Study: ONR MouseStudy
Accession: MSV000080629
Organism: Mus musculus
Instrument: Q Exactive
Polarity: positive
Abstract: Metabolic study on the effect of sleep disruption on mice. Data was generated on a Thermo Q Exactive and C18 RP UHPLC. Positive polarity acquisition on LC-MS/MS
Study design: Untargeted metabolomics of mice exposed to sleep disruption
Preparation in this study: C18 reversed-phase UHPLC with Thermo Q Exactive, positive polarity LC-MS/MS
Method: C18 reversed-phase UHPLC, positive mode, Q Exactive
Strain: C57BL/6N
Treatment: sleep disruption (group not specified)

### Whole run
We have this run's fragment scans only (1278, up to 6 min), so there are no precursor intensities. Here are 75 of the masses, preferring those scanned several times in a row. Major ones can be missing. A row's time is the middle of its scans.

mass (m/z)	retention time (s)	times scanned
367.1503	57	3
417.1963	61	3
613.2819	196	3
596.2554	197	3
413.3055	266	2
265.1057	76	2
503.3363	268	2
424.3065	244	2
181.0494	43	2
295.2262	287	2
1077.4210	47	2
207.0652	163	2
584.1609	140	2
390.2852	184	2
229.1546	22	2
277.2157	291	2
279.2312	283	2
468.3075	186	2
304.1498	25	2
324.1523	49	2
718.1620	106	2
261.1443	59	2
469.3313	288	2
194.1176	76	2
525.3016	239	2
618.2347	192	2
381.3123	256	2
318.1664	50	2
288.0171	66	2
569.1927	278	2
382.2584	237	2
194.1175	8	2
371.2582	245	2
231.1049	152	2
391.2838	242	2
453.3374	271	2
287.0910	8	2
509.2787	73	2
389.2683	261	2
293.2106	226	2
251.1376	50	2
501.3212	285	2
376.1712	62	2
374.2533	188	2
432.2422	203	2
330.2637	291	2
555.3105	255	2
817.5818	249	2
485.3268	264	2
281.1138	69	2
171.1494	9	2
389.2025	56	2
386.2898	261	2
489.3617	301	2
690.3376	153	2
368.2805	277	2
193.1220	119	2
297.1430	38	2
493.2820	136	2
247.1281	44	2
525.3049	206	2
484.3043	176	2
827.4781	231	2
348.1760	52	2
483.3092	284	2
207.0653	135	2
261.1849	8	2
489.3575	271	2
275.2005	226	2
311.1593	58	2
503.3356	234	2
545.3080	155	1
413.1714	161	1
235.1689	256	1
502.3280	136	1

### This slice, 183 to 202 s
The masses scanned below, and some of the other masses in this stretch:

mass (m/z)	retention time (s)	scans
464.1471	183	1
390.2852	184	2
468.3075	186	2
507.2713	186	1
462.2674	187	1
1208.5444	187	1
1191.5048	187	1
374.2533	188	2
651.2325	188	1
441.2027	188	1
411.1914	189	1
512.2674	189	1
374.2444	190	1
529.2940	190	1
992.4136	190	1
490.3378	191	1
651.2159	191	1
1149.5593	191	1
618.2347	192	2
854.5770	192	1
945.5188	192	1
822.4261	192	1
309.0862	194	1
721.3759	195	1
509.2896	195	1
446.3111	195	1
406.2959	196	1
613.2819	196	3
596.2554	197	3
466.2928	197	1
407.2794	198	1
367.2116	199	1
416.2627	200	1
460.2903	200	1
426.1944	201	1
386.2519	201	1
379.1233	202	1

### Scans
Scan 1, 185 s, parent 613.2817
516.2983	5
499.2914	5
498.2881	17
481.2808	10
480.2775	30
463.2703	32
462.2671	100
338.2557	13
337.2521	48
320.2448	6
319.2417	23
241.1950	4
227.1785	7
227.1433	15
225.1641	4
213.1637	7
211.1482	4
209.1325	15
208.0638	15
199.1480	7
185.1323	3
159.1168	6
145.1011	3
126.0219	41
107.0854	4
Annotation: [M+NH4]+ of C26H45NO10S2; a weak lead is 3-Sulfocholyltaurine, CC(CCC(=O)NCCS(=O)(=O)O)C1CCC2C3C(O)CC4CC(OS(=O)(=O)O)CCC4(C)C3CC(O)C12C or something close to it.
Assigned peaks:
  126.0219 C2H8NO3S+
  159.1168 C12H15+
  199.1480 C15H19+
  208.0638 C7H14NO4S+
  213.1637 C16H21+
  227.1433 C16H19O+
  227.1785 C17H23+
  241.1950 C18H25+
  462.2671 C22H40NO9+ (C4H9NOS2 lost)
  480.2775 C22H42NO10+ (C4H7NS2 lost)
  516.2983 C26H46NO7S+ (H3NO3S lost)
Possible structures for C26H45NO10S2 [M+NH4]+ (probability):
  3-Sulfocholyltaurine, CC(CCC(=O)NCCS(=O)(=O)O)C1CCC2C3C(O)CC4CC(OS(=O)(=O)O)CCC4(C)C3CC(O)C12C: 0.28
  CC(CCC(=O)NCCS(=O)(=O)O)C1CCC2C3C(OS(=O)(=O)O)CC4CC(O)CCC4(C)C3CC(O)C12C: 0.14
  CC(CCC(=O)NCCS(=O)(=O)O)C1CCC2C3C(O)CC4CC(O)CCC4(C)C3CC(OS(=O)(=O)O)C12C (in silico): 0.03
  something else: 0.55

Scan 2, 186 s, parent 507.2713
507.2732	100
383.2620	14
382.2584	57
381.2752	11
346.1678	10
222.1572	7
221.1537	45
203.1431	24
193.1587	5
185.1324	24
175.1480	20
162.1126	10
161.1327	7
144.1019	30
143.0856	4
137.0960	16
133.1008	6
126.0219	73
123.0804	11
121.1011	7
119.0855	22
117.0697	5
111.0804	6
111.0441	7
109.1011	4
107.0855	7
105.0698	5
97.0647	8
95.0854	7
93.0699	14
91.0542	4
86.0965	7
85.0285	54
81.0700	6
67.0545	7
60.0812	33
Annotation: C23H43N2O8S+; most likely C23H42N2O8S as [M+H]+. No structure assigned.
Assigned peaks:
  60.0812 C3H10N+
  67.0545 C5H7+
  81.0700 C6H9+
  85.0285 C4H5O2+
  86.0965 C5H12N+
  91.0542 C7H7+
  93.0699 C7H9+
  95.0854 C7H11+
  97.0647 C6H9O+
  105.0698 C8H9+
  107.0855 C8H11+
  109.1011 C8H13+
  111.0441 C6H7O2+
  111.0804 C7H11O+
  117.0697 C9H9+
  119.0855 C9H11+
  121.1011 C9H13+
  123.0804 C8H11O+
  126.0219 C2H8NO3S+
  133.1008 C10H13+
  137.0960 C9H13O+
  143.0856 C11H11+
  144.1019 C7H14NO2+
  161.1327 C12H17+
  162.1126 C7H16NO3+
  175.1480 C13H19+
  185.1324 C14H17+
  193.1587 C13H21O+
  203.1431 C14H19O+
  221.1537 C14H21O2+
  346.1678 C16H28NO5S+ (C7H15NO3 lost)
  381.2752 C21H37N2O4+ (C2H6O4S lost)
  382.2584 C21H36NO5+ (C2H7NO3S lost)
  507.2732 C23H43N2O8S+ (precursor)
Possible structures for C23H42N2O8S [M+H]+ (probability):
  C[N+](C)(C)CC(CC(=O)[O-])OC(=O)CCCCCCCC=CCCCC(=O)NCCS(=O)(=O)O (in silico): 0.11
  something else: 0.89

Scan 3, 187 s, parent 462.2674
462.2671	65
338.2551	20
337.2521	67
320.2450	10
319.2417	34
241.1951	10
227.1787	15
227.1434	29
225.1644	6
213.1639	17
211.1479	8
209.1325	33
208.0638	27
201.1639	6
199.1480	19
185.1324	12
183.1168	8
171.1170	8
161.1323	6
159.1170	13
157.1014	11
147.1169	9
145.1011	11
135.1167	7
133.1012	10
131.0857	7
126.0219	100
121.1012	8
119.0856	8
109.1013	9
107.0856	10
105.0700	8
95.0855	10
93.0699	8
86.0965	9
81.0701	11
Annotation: Ion formula probably C26H40NO4S+.
Assigned peaks:
  81.0701 C6H9+
  86.0965 C5H12N+
  93.0699 C7H9+
  95.0855 C7H11+
  105.0700 C8H9+
  107.0856 C8H11+
  109.1013 C8H13+
  119.0856 C9H11+
  121.1012 C9H13+
  126.0219 C2H8NO3S+
  131.0857 C10H11+
  133.1012 C10H13+
  135.1167 C10H15+
  145.1011 C11H13+
  147.1169 C11H15+
  157.1014 C12H13+
  159.1170 C12H15+
  161.1323 C12H17+
  171.1170 C13H15+
  183.1168 C14H15+
  185.1324 C14H17+
  199.1480 C15H19+
  201.1639 C15H21+
  208.0638 C7H14NO4S+
  209.1325 C16H17+
  211.1479 C16H19+
  213.1639 C16H21+
  225.1644 C17H21+
  227.1434 C16H19O+
  227.1787 C17H23+
  241.1951 C18H25+
  319.2417 C24H31+
  337.2521 C24H33O+ (C2H7NO3S lost)
  462.2671 C26H40NO4S+ (precursor)

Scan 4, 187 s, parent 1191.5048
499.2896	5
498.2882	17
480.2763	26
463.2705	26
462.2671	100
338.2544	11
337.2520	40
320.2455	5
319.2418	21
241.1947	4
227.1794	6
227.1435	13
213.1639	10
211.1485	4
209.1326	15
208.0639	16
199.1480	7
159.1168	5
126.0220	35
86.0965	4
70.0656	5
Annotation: By mass alone: 159.1168 C12H15+, 70.0656 C4H8N+. No formula scored well. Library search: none.

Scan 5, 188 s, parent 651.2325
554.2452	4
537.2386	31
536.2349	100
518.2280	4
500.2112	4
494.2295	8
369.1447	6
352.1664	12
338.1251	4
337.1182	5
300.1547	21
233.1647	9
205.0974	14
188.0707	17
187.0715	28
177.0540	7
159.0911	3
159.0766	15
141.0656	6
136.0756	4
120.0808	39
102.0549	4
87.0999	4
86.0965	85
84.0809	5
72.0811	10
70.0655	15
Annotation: By mass alone: 141.0656 C6H9N2O2+, 120.0808 C8H10N+, 86.0965 C5H12N+, 84.0809 C5H10N+, 72.0811 C4H10N+, 70.0655 C4H8N+. Commonly read as 120.0808 (phenylalanine immonium), 86.0965 (leucine or isoleucine immonium), 70.0655 (proline immonium), though other structures fit. No formula scored well. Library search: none.

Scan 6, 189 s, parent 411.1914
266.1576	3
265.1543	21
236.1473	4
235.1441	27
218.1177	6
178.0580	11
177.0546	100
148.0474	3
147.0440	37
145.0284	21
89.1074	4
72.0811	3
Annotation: [M+H]+ of C23H26N2O5, probably COc1cc(C=CC(=O)NCCCCNC(=O)C=Cc2ccc(O)cc2)ccc1O. Class: Cinnamic acids and derivatives.
Assigned peaks:
  145.0284 C9H5O2+
  147.0440 C9H7O2+ coumaroyl acylium
  177.0546 C10H9O3+ feruloyl acylium
  218.1177 C13H16NO2+ (C10H11NO3 lost)
  235.1441 C13H19N2O2+ (C10H8O3 lost)
  265.1543 C14H21N2O3+ (C9H6O2 lost)
Possible structures for C23H26N2O5 [M+H]+ (probability):
  COc1cc(C=CC(=O)NCCCCNC(=O)C=Cc2ccc(O)cc2)ccc1O: 0.72
  Coumaroyl feruloylputrescine, COc1cc(C=CC(=O)N(CCCCN)C(=O)C=Cc2ccc(O)cc2)ccc1O: 0.04
  something else: 0.24

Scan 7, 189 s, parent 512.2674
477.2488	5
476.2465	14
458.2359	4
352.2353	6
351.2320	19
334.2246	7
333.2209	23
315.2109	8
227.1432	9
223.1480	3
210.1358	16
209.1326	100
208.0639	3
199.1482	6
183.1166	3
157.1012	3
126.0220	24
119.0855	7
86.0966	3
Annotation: C26H42NO7S+; most likely C26H41NO7S as [M+H]+. No structure assigned. Class: Steroids and steroid derivatives.
Assigned peaks:
  119.0855 C9H11+
  126.0220 C2H8NO3S+
  199.1482 C15H19+
  209.1326 C16H17+
  227.1432 C16H19O+
  315.2109 C24H27+
  333.2209 C24H29O+
  351.2320 C24H31O2+
  476.2465 C26H38NO5S+ (2 H2O lost)
Possible structures for C26H41NO7S [M+H]+ (probability):
  CC(CCC(=O)NCCS(=O)(=O)O)C1CCC2C3C(O)CC4=CC(=O)CCC4(C)C3CC(O)C12C (in silico): 0.11
  something else: 0.89

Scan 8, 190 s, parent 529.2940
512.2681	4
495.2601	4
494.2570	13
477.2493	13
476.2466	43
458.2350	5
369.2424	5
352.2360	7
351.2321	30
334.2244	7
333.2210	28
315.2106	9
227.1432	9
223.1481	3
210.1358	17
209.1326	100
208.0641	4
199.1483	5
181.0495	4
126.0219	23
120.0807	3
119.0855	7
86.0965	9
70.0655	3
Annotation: Elutes with scan 7, and together they fit one molecule, C26H41NO7S, as [M+H]+ there and [M+NH4]+ here. The ion is then C26H45N2O7S+.
Assigned peaks:
  86.0965 C5H12N+
  119.0855 C9H11+
  126.0219 C2H8NO3S+
  181.0495 C9H9O4+
  199.1483 C15H19+
  208.0641 C7H14NO4S+
  227.1432 C16H19O+
  458.2350 C26H36NO4S+
  476.2466 C26H38NO5S+ (2 H2O + NH3 lost)
  494.2570 C26H40NO6S+ (H2O + NH3 lost)
  512.2681 C26H42NO7S+ (NH3 lost)

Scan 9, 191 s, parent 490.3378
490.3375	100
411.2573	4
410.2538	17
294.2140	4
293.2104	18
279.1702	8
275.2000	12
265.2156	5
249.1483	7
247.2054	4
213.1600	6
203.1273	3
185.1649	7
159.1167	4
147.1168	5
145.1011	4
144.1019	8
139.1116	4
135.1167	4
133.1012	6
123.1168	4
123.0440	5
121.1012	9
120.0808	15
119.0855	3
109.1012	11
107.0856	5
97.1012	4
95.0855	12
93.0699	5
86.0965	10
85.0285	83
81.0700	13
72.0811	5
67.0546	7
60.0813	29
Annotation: Tentatively the lipid CAR 18:1;O4 (C25H47NO8, [M+H]+).
Assigned peaks:
  60.0813 C3H10N+
  67.0546 C5H7+
  72.0811 C4H10N+
  81.0700 C6H9+
  85.0285 C4H5O2+
  86.0965 C5H12N+
  93.0699 C7H9+
  95.0855 C7H11+
  97.1012 C7H13+
  107.0856 C8H11+
  109.1012 C8H13+
  119.0855 C9H11+
  120.0808 C8H10N+
  121.1012 C9H13+
  123.0440 C7H7O2+
  123.1168 C9H15+
  133.1012 C10H13+
  135.1167 C10H15+
  139.1116 C9H15O+
  144.1019 C7H14NO2+
  145.1011 C11H13+
  147.1168 C11H15+
  159.1167 C12H15+
  247.2054 C17H27O+
  249.1483 C15H21O3+
  265.2156 C17H29O2+
  410.2538 C22H36NO6+
  490.3375 C25H48NO8+ (precursor)

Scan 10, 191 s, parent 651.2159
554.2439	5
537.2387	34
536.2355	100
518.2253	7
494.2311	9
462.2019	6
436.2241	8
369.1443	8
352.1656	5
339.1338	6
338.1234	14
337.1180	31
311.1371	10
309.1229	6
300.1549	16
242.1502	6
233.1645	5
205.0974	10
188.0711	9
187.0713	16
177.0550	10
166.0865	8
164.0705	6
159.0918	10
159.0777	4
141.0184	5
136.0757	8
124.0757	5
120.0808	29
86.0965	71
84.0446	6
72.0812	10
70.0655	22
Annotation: By mass alone: 159.0918 C10H11N2+, 120.0808 C8H10N+, 86.0965 C5H12N+, 84.0446 C4H6NO+, 72.0812 C4H10N+, 70.0655 C4H8N+. Commonly read as 120.0808 (phenylalanine immonium), 86.0965 (leucine or isoleucine immonium), 70.0655 (proline immonium), though other structures fit. No formula scored well. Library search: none.

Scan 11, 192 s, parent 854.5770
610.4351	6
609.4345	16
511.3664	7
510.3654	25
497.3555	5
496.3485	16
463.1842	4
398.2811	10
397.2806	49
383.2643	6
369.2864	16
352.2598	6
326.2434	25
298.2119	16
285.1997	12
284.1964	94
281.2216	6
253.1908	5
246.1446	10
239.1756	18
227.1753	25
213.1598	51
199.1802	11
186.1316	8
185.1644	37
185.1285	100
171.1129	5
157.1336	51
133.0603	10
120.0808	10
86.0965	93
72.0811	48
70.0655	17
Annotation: C41H76N9O10+; most likely C41H75N9O10 as [M+H]+. No structure assigned. Class: Carboxylic acids and derivatives.
Assigned peaks:
  70.0655 C4H8N+
  72.0811 C4H10N+
  86.0965 C5H12N+
  120.0808 C8H10N+
  133.0603 C4H9N2O3+
  157.1336 C8H17N2O+
  171.1129 C8H15N2O2+
  185.1285 C9H17N2O2+
  185.1644 C10H21N2O+
  199.1802 C11H23N2O+
  213.1598 C11H21N2O2+
  227.1753 C12H23N2O2+
  239.1756 C13H23N2O2+
  246.1446 C10H20N3O4+
  253.1908 C14H25N2O2+
  281.2216 C16H29N2O2+
  284.1964 C14H26N3O3+
  298.2119 C15H28N3O3+
  326.2434 C17H32N3O3+
  352.2598 C19H34N3O3+
  369.2864 C19H37N4O3+

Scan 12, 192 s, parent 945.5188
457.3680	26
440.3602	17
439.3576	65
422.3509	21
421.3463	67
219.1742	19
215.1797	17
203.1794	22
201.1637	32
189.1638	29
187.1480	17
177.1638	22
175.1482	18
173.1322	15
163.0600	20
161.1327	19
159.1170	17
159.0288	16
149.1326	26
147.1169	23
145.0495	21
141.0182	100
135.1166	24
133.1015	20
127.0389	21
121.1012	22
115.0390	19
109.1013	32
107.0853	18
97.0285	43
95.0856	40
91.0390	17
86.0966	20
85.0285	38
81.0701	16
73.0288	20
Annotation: By mass alone: 173.1322 C13H17+, 161.1327 C12H17+, 159.1170 C12H15+, 149.1326 C11H17+, 147.1169 C11H15+, 135.1166 C10H15+, 133.1015 C10H13+, 121.1012 C9H13+, 115.0390 C5H7O3+, 109.1013 C8H13+, 107.0853 C8H11+, 95.0856 C7H11+, 91.0390 C3H7O3+, 86.0966 C5H12N+, 85.0285 C4H5O2+, 81.0701 C6H9+, 73.0288 C3H5O2+. Commonly read as 86.0966 (leucine or isoleucine immonium), though other structures fit. No formula scored well. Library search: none.

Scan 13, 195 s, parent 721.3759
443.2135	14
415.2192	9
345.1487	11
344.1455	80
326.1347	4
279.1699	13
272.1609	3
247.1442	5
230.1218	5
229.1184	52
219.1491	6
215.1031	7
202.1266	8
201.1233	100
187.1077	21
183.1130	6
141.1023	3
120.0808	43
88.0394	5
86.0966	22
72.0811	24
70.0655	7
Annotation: C34H53N6O11+; most likely C34H52N6O11 as [M+H]+. No structure assigned. Class: Polypeptides.
Assigned peaks:
  70.0655 C4H8N+
  72.0811 C4H10N+
  86.0966 C5H12N+
  88.0394 C3H6NO2+
  120.0808 C8H10N+
  183.1130 C9H15N2O2+
  187.1077 C8H15N2O3+
  201.1233 C9H17N2O3+
  219.1491 C13H19N2O+
  247.1442 C14H19N2O2+
  279.1699 C15H23N2O3+
  443.2135 C19H31N4O8+

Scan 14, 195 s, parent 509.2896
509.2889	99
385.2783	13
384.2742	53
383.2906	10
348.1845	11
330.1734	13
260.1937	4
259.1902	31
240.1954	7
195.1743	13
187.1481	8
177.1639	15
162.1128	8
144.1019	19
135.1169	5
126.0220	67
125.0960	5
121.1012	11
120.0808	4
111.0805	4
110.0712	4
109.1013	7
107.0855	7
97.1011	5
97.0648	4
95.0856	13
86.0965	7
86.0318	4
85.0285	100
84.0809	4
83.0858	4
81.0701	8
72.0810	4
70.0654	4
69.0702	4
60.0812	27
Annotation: C23H45N2O8S+; most likely C23H44N2O8S as [M+H]+. No structure assigned. Class: Fatty Acyls.
Assigned peaks:
  60.0812 C3H10N+
  70.0654 C4H8N+
  81.0701 C6H9+
  83.0858 C6H11+
  85.0285 C4H5O2+
  86.0965 C5H12N+
  95.0856 C7H11+
  97.1011 C7H13+
  107.0855 C8H11+
  109.1013 C8H13+
  121.1012 C9H13+
  125.0960 C8H13O+
  126.0220 C2H8NO3S+
  135.1169 C10H15+
  144.1019 C7H14NO2+
  162.1128 C7H16NO3+
  177.1639 C13H21+
  187.1481 C14H19+
  195.1743 C13H23O+
  240.1954 C14H26NO2+
  259.1902 C14H27O4+
  330.1734 C16H28NO4S+ (C7H17NO4 lost)
  348.1845 C16H30NO5S+ (C7H15NO3 lost)
  383.2906 C21H39N2O4+ (C2H6O4S lost)
  384.2742 C21H38NO5+ (C2H7NO3S lost)
  509.2889 C23H45N2O8S+ (precursor)
Possible structures for C23H44N2O8S [M+H]+ (probability):
  C[N+](C)(C)CC(CC(=O)[O-])OC(=O)CCCCCCCCCCCCC(=O)NCCS(=O)(=O)O (in silico): 0.22
  something else: 0.78

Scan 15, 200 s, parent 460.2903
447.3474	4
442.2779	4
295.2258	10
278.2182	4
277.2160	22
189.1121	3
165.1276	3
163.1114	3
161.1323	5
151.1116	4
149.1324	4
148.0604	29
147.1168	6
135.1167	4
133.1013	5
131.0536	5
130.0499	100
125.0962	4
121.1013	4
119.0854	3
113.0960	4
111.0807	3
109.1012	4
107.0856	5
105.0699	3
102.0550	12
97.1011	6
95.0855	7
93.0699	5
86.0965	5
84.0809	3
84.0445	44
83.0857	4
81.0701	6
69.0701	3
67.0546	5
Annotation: C23H42NO8+; most likely C23H41NO8 as [M+H]+. No structure assigned. Class: Carboxylic acids and derivatives.
Assigned peaks:
  67.0546 C5H7+
  81.0701 C6H9+
  84.0445 C4H6NO+
  86.0965 C5H12N+
  93.0699 C7H9+
  95.0855 C7H11+
  97.1011 C7H13+
  102.0550 C4H8NO2+
  107.0856 C8H11+
  121.1013 C9H13+
  125.0962 C8H13O+
  130.0499 C5H8NO3+
  133.1013 C10H13+
  147.1168 C11H15+
  148.0604 C5H10NO4+
  151.1116 C10H15O+
  161.1323 C12H17+
  277.2160 C18H29O2+ (C5H13NO6 lost)
  295.2258 C18H31O3+ (C5H11NO5 lost)
  442.2779 C23H40NO7+ (H2O lost)

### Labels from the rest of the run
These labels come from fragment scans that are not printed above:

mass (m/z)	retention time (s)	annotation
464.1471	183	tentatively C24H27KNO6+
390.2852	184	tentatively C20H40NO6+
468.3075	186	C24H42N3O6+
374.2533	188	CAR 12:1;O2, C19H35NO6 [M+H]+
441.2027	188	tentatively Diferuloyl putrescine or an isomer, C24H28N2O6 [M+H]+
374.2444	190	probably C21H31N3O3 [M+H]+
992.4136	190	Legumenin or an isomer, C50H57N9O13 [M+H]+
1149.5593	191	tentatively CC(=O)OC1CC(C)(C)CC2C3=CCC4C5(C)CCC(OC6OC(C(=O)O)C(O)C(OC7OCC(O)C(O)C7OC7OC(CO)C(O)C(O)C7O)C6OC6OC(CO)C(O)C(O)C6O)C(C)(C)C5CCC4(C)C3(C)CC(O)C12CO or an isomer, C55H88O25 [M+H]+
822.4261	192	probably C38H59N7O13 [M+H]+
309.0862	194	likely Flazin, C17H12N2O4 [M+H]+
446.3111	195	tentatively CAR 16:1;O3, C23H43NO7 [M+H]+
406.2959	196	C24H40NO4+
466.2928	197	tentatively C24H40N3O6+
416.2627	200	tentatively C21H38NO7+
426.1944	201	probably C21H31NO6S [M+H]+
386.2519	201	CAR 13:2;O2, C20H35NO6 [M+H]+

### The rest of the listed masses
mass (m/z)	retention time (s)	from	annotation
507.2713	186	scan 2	probably C23H42N2O8S [M+H]+
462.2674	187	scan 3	tentatively C26H40NO4S+
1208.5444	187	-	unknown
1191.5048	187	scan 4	unknown
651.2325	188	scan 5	unknown
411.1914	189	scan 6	likely COc1cc(C=CC(=O)NCCCCNC(=O)C=Cc2ccc(O)cc2)ccc1O, C23H26N2O5 [M+H]+
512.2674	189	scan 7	probably C26H41NO7S [M+H]+
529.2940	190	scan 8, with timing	probably [M+NH4]+ of the molecule that gives 512.2674 (C26H41NO7S)
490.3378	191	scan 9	tentatively CAR 18:1;O4, C25H47NO8 [M+H]+
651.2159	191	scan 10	unknown
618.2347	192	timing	probably [M+Na]+ of the molecule that gives 613.2819 (tentatively 3-Sulfocholyltaurine or an isomer)
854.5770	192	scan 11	probably C41H75N9O10 [M+H]+
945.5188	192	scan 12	unknown
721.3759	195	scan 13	probably C34H52N6O11 [M+H]+
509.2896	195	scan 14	probably C23H44N2O8S [M+H]+
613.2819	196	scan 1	tentatively 3-Sulfocholyltaurine or an isomer, C26H45NO10S2 [M+NH4]+
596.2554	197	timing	probably [M+H]+ of the molecule that gives 613.2819 (tentatively 3-Sulfocholyltaurine or an isomer)
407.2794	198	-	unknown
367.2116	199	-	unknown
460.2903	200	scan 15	probably C23H41NO8 [M+H]+
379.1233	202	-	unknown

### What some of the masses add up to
- At 189 s, 2 masses probably come from one molecule, C26H41NO7S: 512.2674 [M+H]+ and 529.2940 [M+NH4]+.
- At 196 s, 3 masses probably come from one molecule, tentatively 3-Sulfocholyltaurine or an isomer (C26H45NO10S2): 613.2819 [M+NH4]+, 596.2554 [M+H]+ and 618.2347 [M+Na]+.